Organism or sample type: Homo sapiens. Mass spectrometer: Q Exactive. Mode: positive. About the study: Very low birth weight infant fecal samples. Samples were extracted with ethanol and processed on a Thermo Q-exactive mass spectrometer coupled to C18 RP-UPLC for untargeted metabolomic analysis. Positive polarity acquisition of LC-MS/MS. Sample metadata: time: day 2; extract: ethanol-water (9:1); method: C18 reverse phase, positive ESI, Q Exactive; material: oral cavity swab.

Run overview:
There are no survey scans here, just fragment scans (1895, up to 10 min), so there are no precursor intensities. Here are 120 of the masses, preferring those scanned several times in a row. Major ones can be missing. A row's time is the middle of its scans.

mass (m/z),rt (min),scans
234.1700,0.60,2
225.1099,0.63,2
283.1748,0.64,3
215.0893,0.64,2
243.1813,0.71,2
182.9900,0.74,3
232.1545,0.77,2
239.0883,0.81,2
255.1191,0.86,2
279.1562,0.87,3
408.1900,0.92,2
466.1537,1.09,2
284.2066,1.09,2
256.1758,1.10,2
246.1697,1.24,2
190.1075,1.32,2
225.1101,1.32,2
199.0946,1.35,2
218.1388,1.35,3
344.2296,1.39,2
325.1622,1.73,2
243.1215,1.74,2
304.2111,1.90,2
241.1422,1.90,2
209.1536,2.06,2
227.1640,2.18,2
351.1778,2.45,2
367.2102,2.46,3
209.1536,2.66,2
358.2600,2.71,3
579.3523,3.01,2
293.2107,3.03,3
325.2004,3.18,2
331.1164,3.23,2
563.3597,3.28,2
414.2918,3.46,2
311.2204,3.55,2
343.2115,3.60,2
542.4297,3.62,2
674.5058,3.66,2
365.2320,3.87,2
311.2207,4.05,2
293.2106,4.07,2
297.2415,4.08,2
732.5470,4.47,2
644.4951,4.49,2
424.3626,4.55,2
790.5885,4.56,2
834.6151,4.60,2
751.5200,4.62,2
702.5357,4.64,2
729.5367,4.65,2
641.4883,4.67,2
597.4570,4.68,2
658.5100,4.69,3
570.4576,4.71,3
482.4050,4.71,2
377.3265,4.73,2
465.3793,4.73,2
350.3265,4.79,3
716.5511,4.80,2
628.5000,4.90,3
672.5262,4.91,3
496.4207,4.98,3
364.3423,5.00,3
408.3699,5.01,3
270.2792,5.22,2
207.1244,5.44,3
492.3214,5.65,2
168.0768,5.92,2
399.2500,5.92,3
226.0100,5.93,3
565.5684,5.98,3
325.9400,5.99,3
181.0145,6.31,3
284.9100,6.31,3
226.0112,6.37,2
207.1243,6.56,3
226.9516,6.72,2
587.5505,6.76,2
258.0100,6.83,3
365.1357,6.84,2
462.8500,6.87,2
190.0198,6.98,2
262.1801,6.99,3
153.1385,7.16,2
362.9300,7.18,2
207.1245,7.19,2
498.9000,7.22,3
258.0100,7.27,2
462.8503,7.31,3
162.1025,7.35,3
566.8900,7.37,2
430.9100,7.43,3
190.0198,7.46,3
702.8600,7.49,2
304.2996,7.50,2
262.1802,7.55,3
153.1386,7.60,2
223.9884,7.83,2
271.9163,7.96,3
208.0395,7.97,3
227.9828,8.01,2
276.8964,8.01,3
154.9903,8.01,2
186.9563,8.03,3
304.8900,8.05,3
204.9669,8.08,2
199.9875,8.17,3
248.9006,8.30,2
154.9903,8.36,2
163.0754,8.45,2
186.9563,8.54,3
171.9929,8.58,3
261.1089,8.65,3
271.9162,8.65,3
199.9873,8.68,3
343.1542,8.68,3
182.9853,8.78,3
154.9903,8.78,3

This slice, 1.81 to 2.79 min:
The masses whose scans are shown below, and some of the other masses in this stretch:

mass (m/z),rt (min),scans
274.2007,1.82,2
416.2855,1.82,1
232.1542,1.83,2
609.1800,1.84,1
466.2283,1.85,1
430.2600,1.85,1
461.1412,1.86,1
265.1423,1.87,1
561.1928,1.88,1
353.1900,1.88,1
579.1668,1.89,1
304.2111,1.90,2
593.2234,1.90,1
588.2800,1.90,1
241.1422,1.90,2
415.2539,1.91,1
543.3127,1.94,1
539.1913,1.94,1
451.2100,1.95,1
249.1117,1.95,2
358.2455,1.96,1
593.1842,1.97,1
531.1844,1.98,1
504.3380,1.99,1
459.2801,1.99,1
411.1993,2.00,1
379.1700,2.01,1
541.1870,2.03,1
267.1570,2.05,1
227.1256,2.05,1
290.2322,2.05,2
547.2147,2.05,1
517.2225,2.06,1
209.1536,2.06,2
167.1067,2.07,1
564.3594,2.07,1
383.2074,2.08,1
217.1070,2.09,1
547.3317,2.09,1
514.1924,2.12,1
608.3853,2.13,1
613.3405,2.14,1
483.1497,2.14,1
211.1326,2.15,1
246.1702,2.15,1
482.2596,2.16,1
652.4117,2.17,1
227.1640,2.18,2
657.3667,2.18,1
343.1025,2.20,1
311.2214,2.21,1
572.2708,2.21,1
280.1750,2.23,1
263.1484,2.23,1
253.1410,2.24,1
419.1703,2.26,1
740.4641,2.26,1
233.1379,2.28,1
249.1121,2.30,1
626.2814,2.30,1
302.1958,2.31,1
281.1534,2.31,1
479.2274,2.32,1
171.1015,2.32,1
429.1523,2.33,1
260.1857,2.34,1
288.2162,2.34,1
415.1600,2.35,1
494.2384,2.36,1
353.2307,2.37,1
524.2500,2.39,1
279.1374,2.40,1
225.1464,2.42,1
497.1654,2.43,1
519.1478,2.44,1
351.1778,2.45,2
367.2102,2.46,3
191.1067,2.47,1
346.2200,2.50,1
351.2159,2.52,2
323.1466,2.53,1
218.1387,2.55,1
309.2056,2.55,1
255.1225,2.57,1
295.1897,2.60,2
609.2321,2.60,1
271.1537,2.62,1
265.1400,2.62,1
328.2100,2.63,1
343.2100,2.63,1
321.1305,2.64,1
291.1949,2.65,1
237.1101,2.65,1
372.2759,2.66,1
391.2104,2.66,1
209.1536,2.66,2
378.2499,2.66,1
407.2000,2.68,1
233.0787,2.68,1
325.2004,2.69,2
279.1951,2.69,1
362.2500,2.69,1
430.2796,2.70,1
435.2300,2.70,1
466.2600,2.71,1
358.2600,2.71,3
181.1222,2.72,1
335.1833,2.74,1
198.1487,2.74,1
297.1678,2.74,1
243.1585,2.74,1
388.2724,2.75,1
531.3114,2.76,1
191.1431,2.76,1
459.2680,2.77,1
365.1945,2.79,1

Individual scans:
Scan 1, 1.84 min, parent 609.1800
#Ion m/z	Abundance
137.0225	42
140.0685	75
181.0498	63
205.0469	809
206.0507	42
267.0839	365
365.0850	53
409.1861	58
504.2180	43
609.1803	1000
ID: Likely formula C26H34O15 ([M+Na]+, ion C26H34NaO15+). Estimated probability 0.73.
Peaks:
- 137.0225 = C7H5O3+
- 181.0498 = C9H9O4+
- 205.0469 = C9H10NaO4+
- 267.0839 = C11H16NaO6+
- 409.1861 = C21H29O8+
- 609.1803 = precursor
Possible structures for C26H34O15 [M+Na]+ (probability):
- COc1cc(C(=O)OCC2OC(Oc3c(OC)cc(C(O)C(O)CO)cc3OC)C(O)C(O)C2O)cc(OC)c1O (in silico): 0.12
- COc1cc(C(=O)OCC2OC(OC(CO)C(O)c3cc(OC)c(O)c(OC)c3)C(O)C(O)C2O)cc(OC)c1O: 0.04
- other: 0.84

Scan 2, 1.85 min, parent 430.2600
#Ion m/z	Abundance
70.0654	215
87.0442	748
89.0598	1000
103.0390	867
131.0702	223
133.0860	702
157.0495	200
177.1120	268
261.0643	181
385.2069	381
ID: Probably not a sample metabolite as such: magnesium adduct ion, MgC16H39N4O6Na+. Estimated probability 0.55.

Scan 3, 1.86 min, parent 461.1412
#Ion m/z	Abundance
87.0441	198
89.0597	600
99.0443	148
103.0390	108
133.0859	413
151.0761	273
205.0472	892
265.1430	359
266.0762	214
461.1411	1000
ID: Ion formula probably C21H26NaO10+. This spectrum alone may not be enough to confirm it. Estimated probability 0.60.
Peaks:
- 87.0441 = C4H7O2+
- 89.0597 = C4H9O2+
- 99.0443 = C5H7O2+
- 103.0390 = C4H7O3+
- 133.0859 = C6H13O3+
- 151.0761 = C9H11O2+
- 205.0472 = C9H10NaO4+
- 265.1430 = C15H21O4+
- 266.0762 = C11H15NaO6+•
- 461.1411 = precursor

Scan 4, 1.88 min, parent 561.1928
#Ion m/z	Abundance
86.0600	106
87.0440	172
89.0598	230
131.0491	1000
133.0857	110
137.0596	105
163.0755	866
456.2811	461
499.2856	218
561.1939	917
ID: Low-mass fragments fit 89.0598 C4H9O2+, 87.0440 C4H7O2+, 86.0600 C4H8NO+. Possible markers: 89.0598 (polyethylene glycol unit).

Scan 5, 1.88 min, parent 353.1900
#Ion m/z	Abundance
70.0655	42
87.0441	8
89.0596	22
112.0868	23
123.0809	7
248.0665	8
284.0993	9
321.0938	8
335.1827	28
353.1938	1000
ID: Low-mass fragments fit 123.0809 C8H11O+, 112.0868 C5H10N3+, 89.0596 C4H9O2+, 87.0441 C4H7O2+, 70.0655 C4H8N+. Possible markers: 89.0596 (polyethylene glycol unit), 70.0655 (proline immonium).

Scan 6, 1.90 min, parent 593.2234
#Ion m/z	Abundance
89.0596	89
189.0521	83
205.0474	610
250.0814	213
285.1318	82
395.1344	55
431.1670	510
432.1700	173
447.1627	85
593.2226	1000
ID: Low-mass fragments fit 89.0596 C4H9O2+.

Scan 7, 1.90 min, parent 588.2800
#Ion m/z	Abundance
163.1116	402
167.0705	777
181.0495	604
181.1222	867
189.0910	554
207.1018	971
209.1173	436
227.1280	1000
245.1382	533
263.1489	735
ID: Tentative formulas, best first: C31H42NO10+ 0.54. If right, neutral C31H38O10, [M+NH4]+. Assuming C31H42NO10+: fragment formulas: 263.1489 C12H23O6+, 245.1382 C12H21O5+, 227.1280 C12H19O4+, 209.1173 C12H17O3+, 207.1018 C12H15O3+, 189.0910 C12H13O2+, 181.1222 C11H17O2+, 181.0495 C9H9O4+, 167.0705 C9H11O3+, 163.1116 C11H15O+.

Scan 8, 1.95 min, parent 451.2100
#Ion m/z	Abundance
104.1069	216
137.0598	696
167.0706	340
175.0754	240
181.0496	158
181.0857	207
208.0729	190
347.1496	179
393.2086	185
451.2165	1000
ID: Tentative formulas, best first: C23H32KN4O3+ 0.56. If right, neutral C23H32N4O3, [M+K]+. Assuming C23H32KN4O3+: assigned ions: 347.1496 C15H24KN4O3+, 175.0754 C11H11O2+, 167.0706 C9H11O3+, 137.0598 C8H9O2+, 104.1069 C5H14NO+.

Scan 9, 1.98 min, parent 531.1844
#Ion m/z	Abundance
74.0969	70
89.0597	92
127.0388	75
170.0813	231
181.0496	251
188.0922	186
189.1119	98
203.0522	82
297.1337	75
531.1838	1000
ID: Low-mass fragments fit 89.0597 C4H9O2+, 74.0969 C4H12N+. Possible markers: 89.0597 (polyethylene glycol unit).

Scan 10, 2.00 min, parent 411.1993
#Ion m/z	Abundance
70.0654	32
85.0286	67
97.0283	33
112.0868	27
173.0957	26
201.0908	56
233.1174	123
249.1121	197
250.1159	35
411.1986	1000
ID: Low-mass fragments fit 112.0868 C5H10N3+, 85.0286 C4H5O2+, 70.0654 C4H8N+. Possible markers: 70.0654 (proline immonium).

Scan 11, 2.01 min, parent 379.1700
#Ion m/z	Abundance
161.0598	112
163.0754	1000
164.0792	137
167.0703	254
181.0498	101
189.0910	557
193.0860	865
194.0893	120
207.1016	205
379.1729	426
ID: Tentative formulas, best first: C15H27N2O9+ 0.16.

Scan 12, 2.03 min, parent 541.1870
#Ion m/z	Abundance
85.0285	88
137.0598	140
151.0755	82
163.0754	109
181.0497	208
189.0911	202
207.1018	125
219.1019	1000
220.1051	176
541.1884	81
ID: Likely formula C23H34O13 ([M+Na]+, ion C23H34NaO13+). This scan alone may not settle the call. Estimated probability 0.82.
Peaks:
- 85.0285 = C4H5O2+
- 137.0598 = C8H9O2+
- 151.0755 = C9H11O2+
- 163.0754 = C10H11O2+
- 181.0497 = C9H9O4+
- 189.0911 = C12H13O2+
- 207.1018 = C12H15O3+
- 219.1019 = C13H15O3+
- 541.1884 = precursor
Possible structures for C23H34O13 [M+Na]+ (probability):
- COc1cc(CCCO)cc(OC)c1OC1OC(COC(=O)CC(C)(O)CC(=O)O)C(O)C(O)C1O (in silico): 0.11
- other: 0.89

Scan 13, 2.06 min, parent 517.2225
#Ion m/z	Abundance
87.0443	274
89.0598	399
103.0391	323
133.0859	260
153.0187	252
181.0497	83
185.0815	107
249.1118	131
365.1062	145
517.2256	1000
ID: Low-mass fragments fit 103.0391 C4H7O3+, 89.0598 C4H9O2+, 87.0443 C4H7O2+. Possible markers: 89.0598 (polyethylene glycol unit).

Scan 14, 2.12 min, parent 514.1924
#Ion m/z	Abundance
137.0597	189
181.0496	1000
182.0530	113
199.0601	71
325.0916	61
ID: Tentatively COc1cc(CO)ccc1OC1OC(COC(=O)c2cc(OC)c(O)c(OC)c2)C(O)C(O)C1O or a related isomer (C23H28O12, [M+NH4]+). Estimated probability 0.58. Class: Tannins.
Peaks:
- 137.0597 = C8H9O2+
- 181.0496 = C9H9O4+
- 199.0601 = C9H11O5+
- 325.0916 = C15H17O8+

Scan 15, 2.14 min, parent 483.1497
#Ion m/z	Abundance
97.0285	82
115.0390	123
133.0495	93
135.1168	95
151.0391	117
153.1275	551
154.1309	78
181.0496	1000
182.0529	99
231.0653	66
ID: Likely formula C22H26O12 ([M+H]+, ion C22H27O12+). Estimated probability 1.00. Class: Tannins.
Peaks:
- 97.0285 = C5H5O2+
- 115.0390 = C5H7O3+
- 133.0495 = C5H9O4+
- 135.1168 = C10H15+
- 151.0391 = C8H7O3+
- 153.1275 = C10H17O+
- 181.0496 = C9H9O4+
- 231.0653 = C13H11O4+
Possible structures for C22H26O12 [M+H]+ (probability):
- COc1cc(OC2OC(COC(=O)c3cc(OC)c(O)c(OC)c3)C(O)C(O)C2O)ccc1O: 0.13
- 4-Hydroxy-2-methoxyphenol 1-O-(6-O-syringoyl)glucoside, COc1cc(O)ccc1OC1OC(COC(=O)c2cc(OC)c(O)c(OC)c2)C(O)C(O)C1O: 0.07
- other: 0.80

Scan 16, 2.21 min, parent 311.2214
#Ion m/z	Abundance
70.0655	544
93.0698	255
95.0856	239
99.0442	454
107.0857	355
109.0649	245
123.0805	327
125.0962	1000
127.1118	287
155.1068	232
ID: Low-mass fragments fit 155.1068 C9H15O2+, 109.0649 C7H9O+, 107.0857 C8H11+, 99.0442 C5H7O2+, 95.0856 C7H11+, 93.0698 C7H9+, 70.0655 C4H8N+. Possible markers: 70.0655 (proline immonium).

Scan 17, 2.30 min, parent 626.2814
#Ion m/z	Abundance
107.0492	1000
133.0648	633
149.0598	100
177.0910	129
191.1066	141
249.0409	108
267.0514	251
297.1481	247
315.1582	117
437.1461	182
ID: Likely formula C30H40O13 ([M+NH4]+, ion C30H44NO13+). Estimated probability 0.97. Class: Diarylheptanoids.
Peaks:
- 107.0492 = C7H7O+
- 133.0648 = C9H9O+
- 149.0598 = C9H9O2+
- 177.0910 = C11H13O2+
- 191.1066 = C12H15O2+
- 249.0409 = C12H9O6+
- 267.0514 = C12H11O7+
- 297.1481 = C19H21O3+
- 315.1582 = C19H23O4+
- 437.1461 = C21H25O10+
Possible structures for C30H40O13 [M+NH4]+ (probability):
- O=C(CCc1ccc(O)cc1)CC(CCc1ccc(O)cc1)OC1OC(CO)C(O)C(O)C1OC1OCC(O)(CO)C1O: 0.05
- O=C(CCc1ccc(O)cc1)CC(CCc1ccc(O)cc1)OC1OC(COC2OC(CO)C(O)C2O)C(O)C(O)C1O: 0.04
- O=C(CCc1ccc(O)cc1)CC(CCc1ccc(O)cc1)OC1OC(COC2OCC(O)(CO)C2O)C(O)C(O)C1O: 0.04
- O=C(CCc1ccc(O)cc1)CC(CCc1ccc(O)cc1)OC1OCC(O)C(OC2OC(CO)C(O)C(O)C2O)C1O: 0.03
- other: 0.84

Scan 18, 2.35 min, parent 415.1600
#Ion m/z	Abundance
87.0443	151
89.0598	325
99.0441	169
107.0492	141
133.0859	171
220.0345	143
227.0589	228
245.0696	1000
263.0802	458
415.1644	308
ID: Low-mass fragments fit 89.0598 C4H9O2+, 87.0443 C4H7O2+. Possible markers: 89.0598 (polyethylene glycol unit).

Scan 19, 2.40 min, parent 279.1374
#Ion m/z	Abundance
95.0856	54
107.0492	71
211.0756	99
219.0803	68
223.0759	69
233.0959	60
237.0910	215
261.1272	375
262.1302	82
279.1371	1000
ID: Likely formula C19H18O2 ([M+H]+, ion C19H19O2+). Estimated probability 0.84.
Peaks:
- 95.0856 = C7H11+
- 107.0492 = C7H7O+
- 211.0756 = C14H11O2+ (C5H8 lost)
- 219.0803 = C16H11O+ (C3H8O lost)
- 223.0759 = C15H11O2+ (C4H8 lost)
- 233.0959 = C17H13O+ (C2H6O lost)
- 237.0910 = C16H13O2+ (C3H6 lost)
- 261.1272 = C19H17O+ (H2O lost)
- 279.1371 = precursor
Possible structures for C19H18O2 [M+H]+ (probability):
- Oc1ccc2cc1-c1cc(ccc1O)CCC=CC=CC2: 0.24
- other: 0.76

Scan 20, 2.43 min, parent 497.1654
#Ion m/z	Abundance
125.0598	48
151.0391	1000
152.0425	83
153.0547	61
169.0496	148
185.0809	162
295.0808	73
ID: Tentatively COc1cc(C(=O)OCC2OC(Oc3cc(OC)c(OC)c(OC)c3)C(O)C(O)C2O)ccc1O or a related isomer (C23H28O12, [M+H]+). Estimated probability 0.53. Class: Tannins.
Peaks:
- 125.0598 = C7H9O2+
- 151.0391 = C8H7O3+
- 153.0547 = C8H9O3+
- 169.0496 = C8H9O4+
- 185.0809 = C9H13O4+
- 295.0808 = C14H15O7+

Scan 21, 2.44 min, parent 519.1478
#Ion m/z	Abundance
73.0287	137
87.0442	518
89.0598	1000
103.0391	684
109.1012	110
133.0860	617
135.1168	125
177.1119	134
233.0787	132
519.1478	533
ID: Elutes with scan 20, and the two masses fit one molecule, C23H28O12, as [M+H]+ there and [M+Na]+ here. That would make the ion C23H28NaO12+.
Peaks:
- 73.0287 = C3H5O2+
- 87.0442 = C4H7O2+
- 89.0598 = C4H9O2+
- 103.0391 = C4H7O3+
- 109.1012 = C8H13+
- 133.0860 = C6H13O3+
- 135.1168 = C10H15+
- 177.1119 = C8H17O4+
- 233.0787 = C11H14NaO4+
- 519.1478 = precursor

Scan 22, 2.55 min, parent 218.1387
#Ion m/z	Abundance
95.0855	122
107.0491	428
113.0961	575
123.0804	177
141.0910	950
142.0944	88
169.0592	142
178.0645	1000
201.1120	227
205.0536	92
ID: Likely formula C10H16O4 ([M+NH4]+, ion C10H20NO4+). Estimated probability 0.94.
Peaks:
- 95.0855 = C7H11+
- 107.0491 = C7H7O+
- 113.0961 = C7H13O+
- 123.0804 = C8H11O+
- 141.0910 = C8H13O2+ (C2H7NO2 lost)
- 201.1120 = C10H17O4+ (NH3 lost)

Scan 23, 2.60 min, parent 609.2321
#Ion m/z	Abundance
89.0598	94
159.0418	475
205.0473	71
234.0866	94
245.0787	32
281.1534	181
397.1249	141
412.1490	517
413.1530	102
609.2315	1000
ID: Tentatively COc1cc(CC2COC(c3cc(OC)c(OC(CO)C(O)c4ccc(O)c(OC)c4)c(OC)c3)C2CO)ccc1O or a related isomer (C31H38O11, [M+Na]+). Estimated probability 0.51.
Peaks:
- 89.0598 = C4H9O2+
- 159.0418 = C8H8NaO2+
- 205.0473 = C9H10NaO4+
- 234.0866 = C11H15NaO4+•
- 245.0787 = C12H14NaO4+
- 281.1534 = C19H21O2+
- 397.1249 = C20H22NaO7+
- 412.1490 = C21H25NaO7+•
- 609.2315 = precursor
Possible structures for C31H38O11 [M+Na]+ (probability):
- COc1cc(CC2COC(c3cc(OC)c(OC(CO)C(O)c4ccc(O)c(OC)c4)c(OC)c3)C2CO)ccc1O: 0.25
- COc1cc(C(O)C(CO)Oc2c(OC)cc(C3Oc4c(OC)cc(CCCO)cc4C3CO)cc2OC)ccc1O: 0.24
- other: 0.51

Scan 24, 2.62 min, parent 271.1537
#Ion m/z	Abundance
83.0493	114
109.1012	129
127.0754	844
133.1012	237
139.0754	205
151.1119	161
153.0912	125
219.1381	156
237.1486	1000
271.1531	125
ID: Composition C14H23O5+; not identified further. This ion alone may not settle the call. Estimated probability 0.91.
Peaks:
- 83.0493 = C5H7O+
- 109.1012 = C8H13+
- 127.0754 = C7H11O2+
- 133.1012 = C10H13+
- 139.0754 = C8H11O2+
- 151.1119 = C10H15O+
- 153.0912 = C9H13O2+
- 271.1531 = precursor

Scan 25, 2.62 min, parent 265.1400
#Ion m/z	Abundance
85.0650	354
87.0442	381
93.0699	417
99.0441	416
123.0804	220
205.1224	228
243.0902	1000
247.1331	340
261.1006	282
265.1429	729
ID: Likely formula C13H22O4 ([M+Na]+, ion C13H22NaO4+). This ion alone may not settle the call. Estimated probability 0.78.
Peaks:
- 85.0650 = C5H9O+
- 87.0442 = C4H7O2+
- 93.0699 = C7H9+
- 99.0441 = C5H7O2+
- 123.0804 = C8H11O+
- 205.1224 = C13H17O2+
- 265.1429 = precursor

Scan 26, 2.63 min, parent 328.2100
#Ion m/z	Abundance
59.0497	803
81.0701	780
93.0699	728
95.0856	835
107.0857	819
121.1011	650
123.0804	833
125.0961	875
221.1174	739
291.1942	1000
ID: Ion formula probably C17H30NO5+. This scan alone may not settle the call. Estimated probability 0.69.
Peaks:
- 59.0497 = C3H7O+
- 81.0701 = C6H9+
- 93.0699 = C7H9+
- 95.0856 = C7H11+
- 107.0857 = C8H11+
- 121.1011 = C9H13+
- 123.0804 = C8H11O+
- 125.0961 = C8H13O+

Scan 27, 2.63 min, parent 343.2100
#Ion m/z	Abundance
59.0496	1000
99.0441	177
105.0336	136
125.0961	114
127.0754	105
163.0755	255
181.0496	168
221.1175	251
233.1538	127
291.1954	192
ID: Ion formula probably C18H31O6+. Estimated probability 0.78.
Peaks:
- 59.0496 = C3H7O+
- 99.0441 = C5H7O2+
- 105.0336 = C7H5O+
- 125.0961 = C8H13O+
- 127.0754 = C7H11O2+
- 163.0755 = C10H11O2+
- 181.0496 = C9H9O4+
- 233.1538 = C15H21O2+

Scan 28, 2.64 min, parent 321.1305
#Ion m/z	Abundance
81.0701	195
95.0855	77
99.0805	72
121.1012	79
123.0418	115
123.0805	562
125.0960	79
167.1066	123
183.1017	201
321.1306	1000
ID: Likely formula C15H22O6 ([M+Na]+, ion C15H22NaO6+). Estimated probability 0.79.
Peaks:
- 81.0701 = C6H9+
- 95.0855 = C7H11+
- 99.0805 = C6H11O+
- 121.1012 = C9H13+
- 123.0418 = C5H8NaO2+
- 123.0805 = C8H11O+
- 125.0960 = C8H13O+
- 167.1066 = C10H15O2+
- 183.1017 = C10H15O3+
- 321.1306 = precursor

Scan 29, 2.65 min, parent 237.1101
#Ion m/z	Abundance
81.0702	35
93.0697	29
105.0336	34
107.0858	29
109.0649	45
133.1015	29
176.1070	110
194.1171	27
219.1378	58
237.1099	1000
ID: Composition C11H18NaO4+; not identified further. This ion alone may not settle the call. Estimated probability 0.96.
Peaks:
- 81.0702 = C6H9+
- 93.0697 = C7H9+
- 105.0336 = C7H5O+
- 107.0858 = C8H11+
- 109.0649 = C7H9O+
- 133.1015 = C10H13+
- 237.1099 = precursor

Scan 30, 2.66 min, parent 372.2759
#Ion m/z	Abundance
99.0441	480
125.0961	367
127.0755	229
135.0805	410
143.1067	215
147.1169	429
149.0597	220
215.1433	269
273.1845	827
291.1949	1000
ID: Likely formula C20H34O5 ([M+NH4]+, ion C20H38NO5+). This scan alone may not settle the call. Estimated probability 0.75.
Peaks:
- 99.0441 = C5H7O2+
- 125.0961 = C8H13O+
- 127.0755 = C7H11O2+
- 135.0805 = C9H11O+
- 143.1067 = C8H15O2+
- 147.1169 = C11H15+
- 149.0597 = C9H9O2+
- 273.1845 = C18H25O2+
- 291.1949 = C18H27O3+

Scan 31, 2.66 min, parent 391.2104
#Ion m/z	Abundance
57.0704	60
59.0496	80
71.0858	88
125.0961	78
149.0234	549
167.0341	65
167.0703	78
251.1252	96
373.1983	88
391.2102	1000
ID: Likely formula C20H32O6 ([M+Na]+, ion C20H32NaO6+). Estimated probability 0.73.
Peaks:
- 57.0704 = C4H9+
- 59.0496 = C3H7O+
- 71.0858 = C5H11+
- 125.0961 = C8H13O+
- 149.0234 = C8H5O3+
- 167.0341 = C8H7O4+
- 167.0703 = C9H11O3+
- 251.1252 = C12H20NaO4+
- 373.1983 = C20H30NaO5+ (H2O lost)
- 391.2102 = precursor

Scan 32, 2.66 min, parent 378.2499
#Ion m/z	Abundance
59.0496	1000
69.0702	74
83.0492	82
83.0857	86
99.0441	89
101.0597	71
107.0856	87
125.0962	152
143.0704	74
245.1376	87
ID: Likely formula C18H32O7 ([M+NH4]+, ion C18H36NO7+). Estimated probability 0.86.
Peaks:
- 59.0496 = C3H7O+
- 69.0702 = C5H9+
- 83.0492 = C5H7O+
- 83.0857 = C6H11+
- 99.0441 = C5H7O2+
- 101.0597 = C5H9O2+
- 107.0856 = C8H11+
- 125.0962 = C8H13O+
- 143.0704 = C7H11O3+
- 245.1376 = C12H21O5+

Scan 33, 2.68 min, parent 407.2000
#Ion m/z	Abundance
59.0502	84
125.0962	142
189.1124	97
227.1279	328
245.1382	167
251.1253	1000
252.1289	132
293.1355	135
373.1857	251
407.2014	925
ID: Low-mass fragments fit 125.0962 C8H13O+.

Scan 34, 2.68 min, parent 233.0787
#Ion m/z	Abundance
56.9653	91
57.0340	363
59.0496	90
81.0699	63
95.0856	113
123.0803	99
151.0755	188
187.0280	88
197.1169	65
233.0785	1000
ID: Likely formula C11H14O4 ([M+Na]+, ion C11H14NaO4+). Estimated probability 0.74.
Peaks:
- 57.0340 = C3H5O+
- 59.0496 = C3H7O+
- 81.0699 = C6H9+
- 95.0856 = C7H11+
- 123.0803 = C8H11O+
- 151.0755 = C9H11O2+ (C2H3NaO2 lost)
- 233.0785 = precursor
Possible structures for C11H14O4 [M+Na]+ (probability):
- COc1ccc(CCC(=O)O)cc1OC: 0.08
- CC12C(=O)OC(=O)C1(C)C1CCCC2O1: 0.03
- other: 0.89

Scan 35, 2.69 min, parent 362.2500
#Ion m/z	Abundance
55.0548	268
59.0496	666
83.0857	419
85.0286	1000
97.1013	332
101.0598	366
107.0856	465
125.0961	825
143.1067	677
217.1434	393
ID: Low-mass fragments fit 107.0856 C8H11+, 101.0598 C5H9O2+, 97.1013 C7H13+, 85.0286 C4H5O2+, 83.0857 C6H11+, 59.0496 C3H7O+, 55.0548 C4H7+.

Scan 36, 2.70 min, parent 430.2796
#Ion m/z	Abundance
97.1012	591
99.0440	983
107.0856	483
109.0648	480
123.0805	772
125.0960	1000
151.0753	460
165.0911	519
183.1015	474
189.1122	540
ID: Likely formula C22H36O7 ([M+NH4]+, ion C22H40NO7+). Estimated probability 0.89.
Peaks:
- 97.1012 = C7H13+
- 99.0440 = C5H7O2+
- 107.0856 = C8H11+
- 109.0648 = C7H9O+
- 123.0805 = C8H11O+
- 125.0960 = C8H13O+
- 151.0753 = C9H11O2+
- 165.0911 = C10H13O2+
- 183.1015 = C10H15O3+
- 189.1122 = C9H17O4+

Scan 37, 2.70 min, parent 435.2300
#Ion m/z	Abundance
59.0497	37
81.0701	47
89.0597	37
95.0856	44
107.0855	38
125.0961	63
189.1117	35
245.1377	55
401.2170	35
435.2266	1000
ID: Low-mass fragments fit 107.0855 C8H11+, 95.0856 C7H11+, 89.0597 C4H9O2+, 81.0701 C6H9+, 59.0497 C3H7O+. Possible markers: 89.0597 (polyethylene glycol unit). Tentative formulas, best first: C24H36O5P+ 0.43.

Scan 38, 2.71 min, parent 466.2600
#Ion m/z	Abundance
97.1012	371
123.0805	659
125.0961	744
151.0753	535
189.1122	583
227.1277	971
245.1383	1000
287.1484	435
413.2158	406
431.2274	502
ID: Low-mass fragments fit 97.1012 C7H13+. Tentative formulas, best first: C25H40NO5S+ 0.13.

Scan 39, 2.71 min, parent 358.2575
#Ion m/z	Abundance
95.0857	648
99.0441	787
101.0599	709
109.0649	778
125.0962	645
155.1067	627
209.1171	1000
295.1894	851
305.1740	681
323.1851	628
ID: Likely formula C19H32O5 ([M+NH4]+, ion C19H36NO5+). This scan alone may not settle the call. Estimated probability 0.81.
Peaks:
- 95.0857 = C7H11+
- 99.0441 = C5H7O2+
- 101.0599 = C5H9O2+
- 109.0649 = C7H9O+
- 125.0962 = C8H13O+
- 155.1067 = C9H15O2+
- 295.1894 = C17H27O4+

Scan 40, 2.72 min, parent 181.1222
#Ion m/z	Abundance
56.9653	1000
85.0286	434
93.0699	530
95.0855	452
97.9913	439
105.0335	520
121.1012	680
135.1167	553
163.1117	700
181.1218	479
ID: Composition C11H17O2+; not identified further. Estimated probability 1.00.
Peaks:
- 85.0286 = C4H5O2+ (C7H12 lost)
- 93.0699 = C7H9+ (C4H8O2 lost)
- 95.0855 = C7H11+ (C4H6O2 lost)
- 121.1012 = C9H13+ (C2H4O2 lost)
- 135.1167 = C10H15+ (CH2O2 lost)
- 163.1117 = C11H15O+ (H2O lost)
- 181.1218 = precursor

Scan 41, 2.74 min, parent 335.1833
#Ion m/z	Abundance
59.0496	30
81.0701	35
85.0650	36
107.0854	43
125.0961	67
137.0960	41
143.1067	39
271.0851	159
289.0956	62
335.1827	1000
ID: Ion formula probably C17H28NaO5+. This scan alone may not settle the call. Estimated probability 0.81.
Peaks:
- 59.0496 = C3H7O+
- 81.0701 = C6H9+
- 85.0650 = C5H9O+
- 107.0854 = C8H11+
- 125.0961 = C8H13O+
- 137.0960 = C9H13O+
- 143.1067 = C8H15O2+
- 335.1827 = precursor

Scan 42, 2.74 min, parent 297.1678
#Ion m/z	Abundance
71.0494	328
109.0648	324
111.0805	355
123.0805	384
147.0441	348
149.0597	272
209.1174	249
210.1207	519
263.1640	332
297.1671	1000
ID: Low-mass fragments fit 71.0494 C4H7O+.

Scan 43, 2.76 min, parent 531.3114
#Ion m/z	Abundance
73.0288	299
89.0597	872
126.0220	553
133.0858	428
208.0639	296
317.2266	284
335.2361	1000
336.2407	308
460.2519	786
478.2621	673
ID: Likely formula C26H43NO7S ([M+NH4]+, ion C26H47N2O7S+). This scan alone may not settle the call. Estimated probability 0.75.
Peaks:
- 73.0288 = C3H5O2+
- 126.0220 = C2H8NO3S+
- 208.0639 = C7H14NO4S+
- 460.2519 = C26H38NO4S+
- 478.2621 = C26H40NO5S+ (2 H2O + NH3 lost)

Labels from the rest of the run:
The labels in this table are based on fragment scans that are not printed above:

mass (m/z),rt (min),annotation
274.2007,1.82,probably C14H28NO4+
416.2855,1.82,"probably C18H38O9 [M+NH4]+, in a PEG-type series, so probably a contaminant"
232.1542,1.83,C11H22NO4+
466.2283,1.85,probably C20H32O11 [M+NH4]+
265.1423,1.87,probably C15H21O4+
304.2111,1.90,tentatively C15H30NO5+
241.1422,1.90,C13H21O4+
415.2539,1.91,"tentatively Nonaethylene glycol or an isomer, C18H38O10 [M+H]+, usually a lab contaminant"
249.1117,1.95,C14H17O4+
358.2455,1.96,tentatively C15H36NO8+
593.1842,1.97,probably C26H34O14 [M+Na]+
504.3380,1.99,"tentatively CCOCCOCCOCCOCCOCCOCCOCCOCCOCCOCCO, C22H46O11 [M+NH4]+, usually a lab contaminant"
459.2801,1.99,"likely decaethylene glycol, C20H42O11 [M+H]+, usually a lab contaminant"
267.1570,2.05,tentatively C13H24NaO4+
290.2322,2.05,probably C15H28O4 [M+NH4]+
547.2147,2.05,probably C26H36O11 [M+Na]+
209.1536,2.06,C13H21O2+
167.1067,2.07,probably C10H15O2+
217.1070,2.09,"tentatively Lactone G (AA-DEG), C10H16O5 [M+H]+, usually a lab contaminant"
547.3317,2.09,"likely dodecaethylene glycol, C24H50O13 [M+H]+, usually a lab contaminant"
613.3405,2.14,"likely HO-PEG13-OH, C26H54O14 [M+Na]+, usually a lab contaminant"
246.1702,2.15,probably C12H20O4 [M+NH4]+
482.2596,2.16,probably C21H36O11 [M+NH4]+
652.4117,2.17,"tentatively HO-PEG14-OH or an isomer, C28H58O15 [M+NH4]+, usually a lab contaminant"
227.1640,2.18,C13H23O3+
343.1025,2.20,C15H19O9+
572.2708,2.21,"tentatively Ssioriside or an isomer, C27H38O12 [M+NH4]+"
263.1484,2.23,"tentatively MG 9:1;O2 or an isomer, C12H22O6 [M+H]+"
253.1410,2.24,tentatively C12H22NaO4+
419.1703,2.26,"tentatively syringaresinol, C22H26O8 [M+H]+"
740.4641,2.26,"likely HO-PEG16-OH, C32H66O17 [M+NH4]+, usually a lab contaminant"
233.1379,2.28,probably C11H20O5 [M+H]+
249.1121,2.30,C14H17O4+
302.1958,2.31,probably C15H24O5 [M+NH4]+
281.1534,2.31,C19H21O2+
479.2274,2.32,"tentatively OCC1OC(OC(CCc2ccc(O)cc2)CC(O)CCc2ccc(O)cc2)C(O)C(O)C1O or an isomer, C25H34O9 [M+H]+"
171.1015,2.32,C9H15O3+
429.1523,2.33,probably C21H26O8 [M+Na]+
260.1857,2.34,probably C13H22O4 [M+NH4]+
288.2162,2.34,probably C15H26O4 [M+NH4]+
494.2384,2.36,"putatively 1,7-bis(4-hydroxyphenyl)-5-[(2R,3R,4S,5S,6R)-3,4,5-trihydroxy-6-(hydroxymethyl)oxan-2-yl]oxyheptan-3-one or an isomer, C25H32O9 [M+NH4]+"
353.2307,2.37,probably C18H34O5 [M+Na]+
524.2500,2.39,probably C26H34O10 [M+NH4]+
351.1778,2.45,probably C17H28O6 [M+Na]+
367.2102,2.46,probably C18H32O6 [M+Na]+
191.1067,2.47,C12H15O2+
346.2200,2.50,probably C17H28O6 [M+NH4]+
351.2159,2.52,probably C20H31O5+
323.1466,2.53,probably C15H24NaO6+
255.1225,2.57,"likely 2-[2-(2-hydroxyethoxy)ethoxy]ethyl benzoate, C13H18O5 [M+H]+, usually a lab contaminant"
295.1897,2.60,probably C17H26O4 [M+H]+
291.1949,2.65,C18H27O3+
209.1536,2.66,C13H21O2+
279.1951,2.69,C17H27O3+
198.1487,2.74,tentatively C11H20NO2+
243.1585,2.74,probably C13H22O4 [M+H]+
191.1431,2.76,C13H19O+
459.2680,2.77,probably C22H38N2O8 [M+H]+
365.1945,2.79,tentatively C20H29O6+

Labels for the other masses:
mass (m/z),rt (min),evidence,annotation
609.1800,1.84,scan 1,probably C26H34O15 [M+Na]+
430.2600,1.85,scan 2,probably a magnesium adduct ion
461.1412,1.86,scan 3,tentatively C21H26NaO10+
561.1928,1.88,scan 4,unassigned
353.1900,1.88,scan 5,unassigned
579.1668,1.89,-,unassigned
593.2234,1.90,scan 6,unassigned
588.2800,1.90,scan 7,unassigned
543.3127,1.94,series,"probably a PEG-type polymer or detergent, one of a series with steps of C2H4O"
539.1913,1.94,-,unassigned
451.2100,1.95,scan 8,unassigned
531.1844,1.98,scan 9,unassigned
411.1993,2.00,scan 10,unassigned
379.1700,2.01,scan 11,unassigned
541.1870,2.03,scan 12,probably C23H34O13 [M+Na]+
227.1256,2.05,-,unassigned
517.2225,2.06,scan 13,unassigned
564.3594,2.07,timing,"probably [M+NH4]+ of the molecule that gives 547.3317 (likely dodecaethylene glycol), usually a lab contaminant"
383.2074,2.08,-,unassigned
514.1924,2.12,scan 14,"tentatively COc1cc(CO)ccc1OC1OC(COC(=O)c2cc(OC)c(O)c(OC)c2)C(O)C(O)C1O or an isomer, C23H28O12 [M+NH4]+"
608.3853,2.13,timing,"probably [M+NH4]+ of the molecule that gives 613.3405 (likely HO-PEG13-OH), usually a lab contaminant"
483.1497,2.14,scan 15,probably C22H26O12 [M+H]+
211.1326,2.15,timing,probably [M+H-H2O]+ of the molecule that gives 246.1702 (C12H20O4)
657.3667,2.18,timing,"probably [M+Na]+ of the molecule that gives 652.4117 (tentatively HO-PEG14-OH or an isomer), usually a lab contaminant"
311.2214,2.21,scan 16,unassigned
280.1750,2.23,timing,probably [M+NH4]+ of the molecule that gives 263.1484 (tentatively MG 9:1;O2 or an isomer)
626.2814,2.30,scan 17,probably C30H40O13 [M+NH4]+
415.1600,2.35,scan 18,unassigned
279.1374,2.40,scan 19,probably C19H18O2 [M+H]+
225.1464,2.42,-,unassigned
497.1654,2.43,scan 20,"tentatively COc1cc(C(=O)OCC2OC(Oc3cc(OC)c(OC)c(OC)c3)C(O)C(O)C2O)ccc1O or an isomer, C23H28O12 [M+H]+"
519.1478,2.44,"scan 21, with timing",probably [M+Na]+ of the molecule that gives 497.1654 (C23H28O12)
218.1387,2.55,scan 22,probably C10H16O4 [M+NH4]+
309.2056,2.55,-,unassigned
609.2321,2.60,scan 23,"tentatively COc1cc(CC2COC(c3cc(OC)c(OC(CO)C(O)c4ccc(O)c(OC)c4)c(OC)c3)C2CO)ccc1O or an isomer, C31H38O11 [M+Na]+"
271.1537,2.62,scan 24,probably C14H23O5+
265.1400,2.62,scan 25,probably C13H22O4 [M+Na]+
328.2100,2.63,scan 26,tentatively C17H30NO5+
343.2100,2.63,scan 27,tentatively C18H31O6+
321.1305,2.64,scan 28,probably C15H22O6 [M+Na]+
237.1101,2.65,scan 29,probably C11H18NaO4+
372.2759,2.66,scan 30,probably C20H34O5 [M+NH4]+
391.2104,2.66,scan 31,probably C20H32O6 [M+Na]+
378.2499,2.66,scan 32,probably C18H32O7 [M+NH4]+
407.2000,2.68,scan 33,unassigned
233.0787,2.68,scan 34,probably C11H14O4 [M+Na]+
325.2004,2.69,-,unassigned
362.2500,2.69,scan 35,unassigned
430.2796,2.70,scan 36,probably C22H36O7 [M+NH4]+
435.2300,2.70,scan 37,unassigned
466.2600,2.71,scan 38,unassigned
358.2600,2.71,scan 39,probably C19H32O5 [M+NH4]+
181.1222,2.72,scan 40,C11H17O2+
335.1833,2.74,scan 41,tentatively C17H28NaO5+
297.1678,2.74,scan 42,unassigned
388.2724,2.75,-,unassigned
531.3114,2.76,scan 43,probably C26H43NO7S [M+NH4]+

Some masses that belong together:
- At 2.09 min, 2 masses probably come from one molecule, likely dodecaethylene glycol (C24H50O13), usually a lab contaminant: 547.3317 [M+H]+ and 564.3594 [M+NH4]+.
- At 2.14 min, 2 masses probably come from one molecule, likely HO-PEG13-OH (C26H54O14), usually a lab contaminant: 613.3405 [M+Na]+ and 608.3853 [M+NH4]+.
- At 2.15 min, 2 masses probably come from one molecule, C12H20O4: 246.1702 [M+NH4]+ and 211.1326 [M+H-H2O]+.
- At 2.17 min, 2 masses probably come from one molecule, tentatively HO-PEG14-OH or an isomer (C28H58O15), usually a lab contaminant: 652.4117 [M+NH4]+ and 657.3667 [M+Na]+.
- At 2.23 min, 2 masses probably come from one molecule, tentatively MG 9:1;O2 or an isomer (C12H22O6): 263.1484 [M+H]+ and 280.1750 [M+NH4]+.
- At 2.43 min, 2 masses probably come from one molecule, tentatively COc1cc(C(=O)OCC2OC(Oc3cc(OC)c(OC)c(OC)c3)C(O)C(O)C2O)ccc1O or an isomer (C23H28O12): 497.1654 [M+H]+ and 519.1478 [M+Na]+.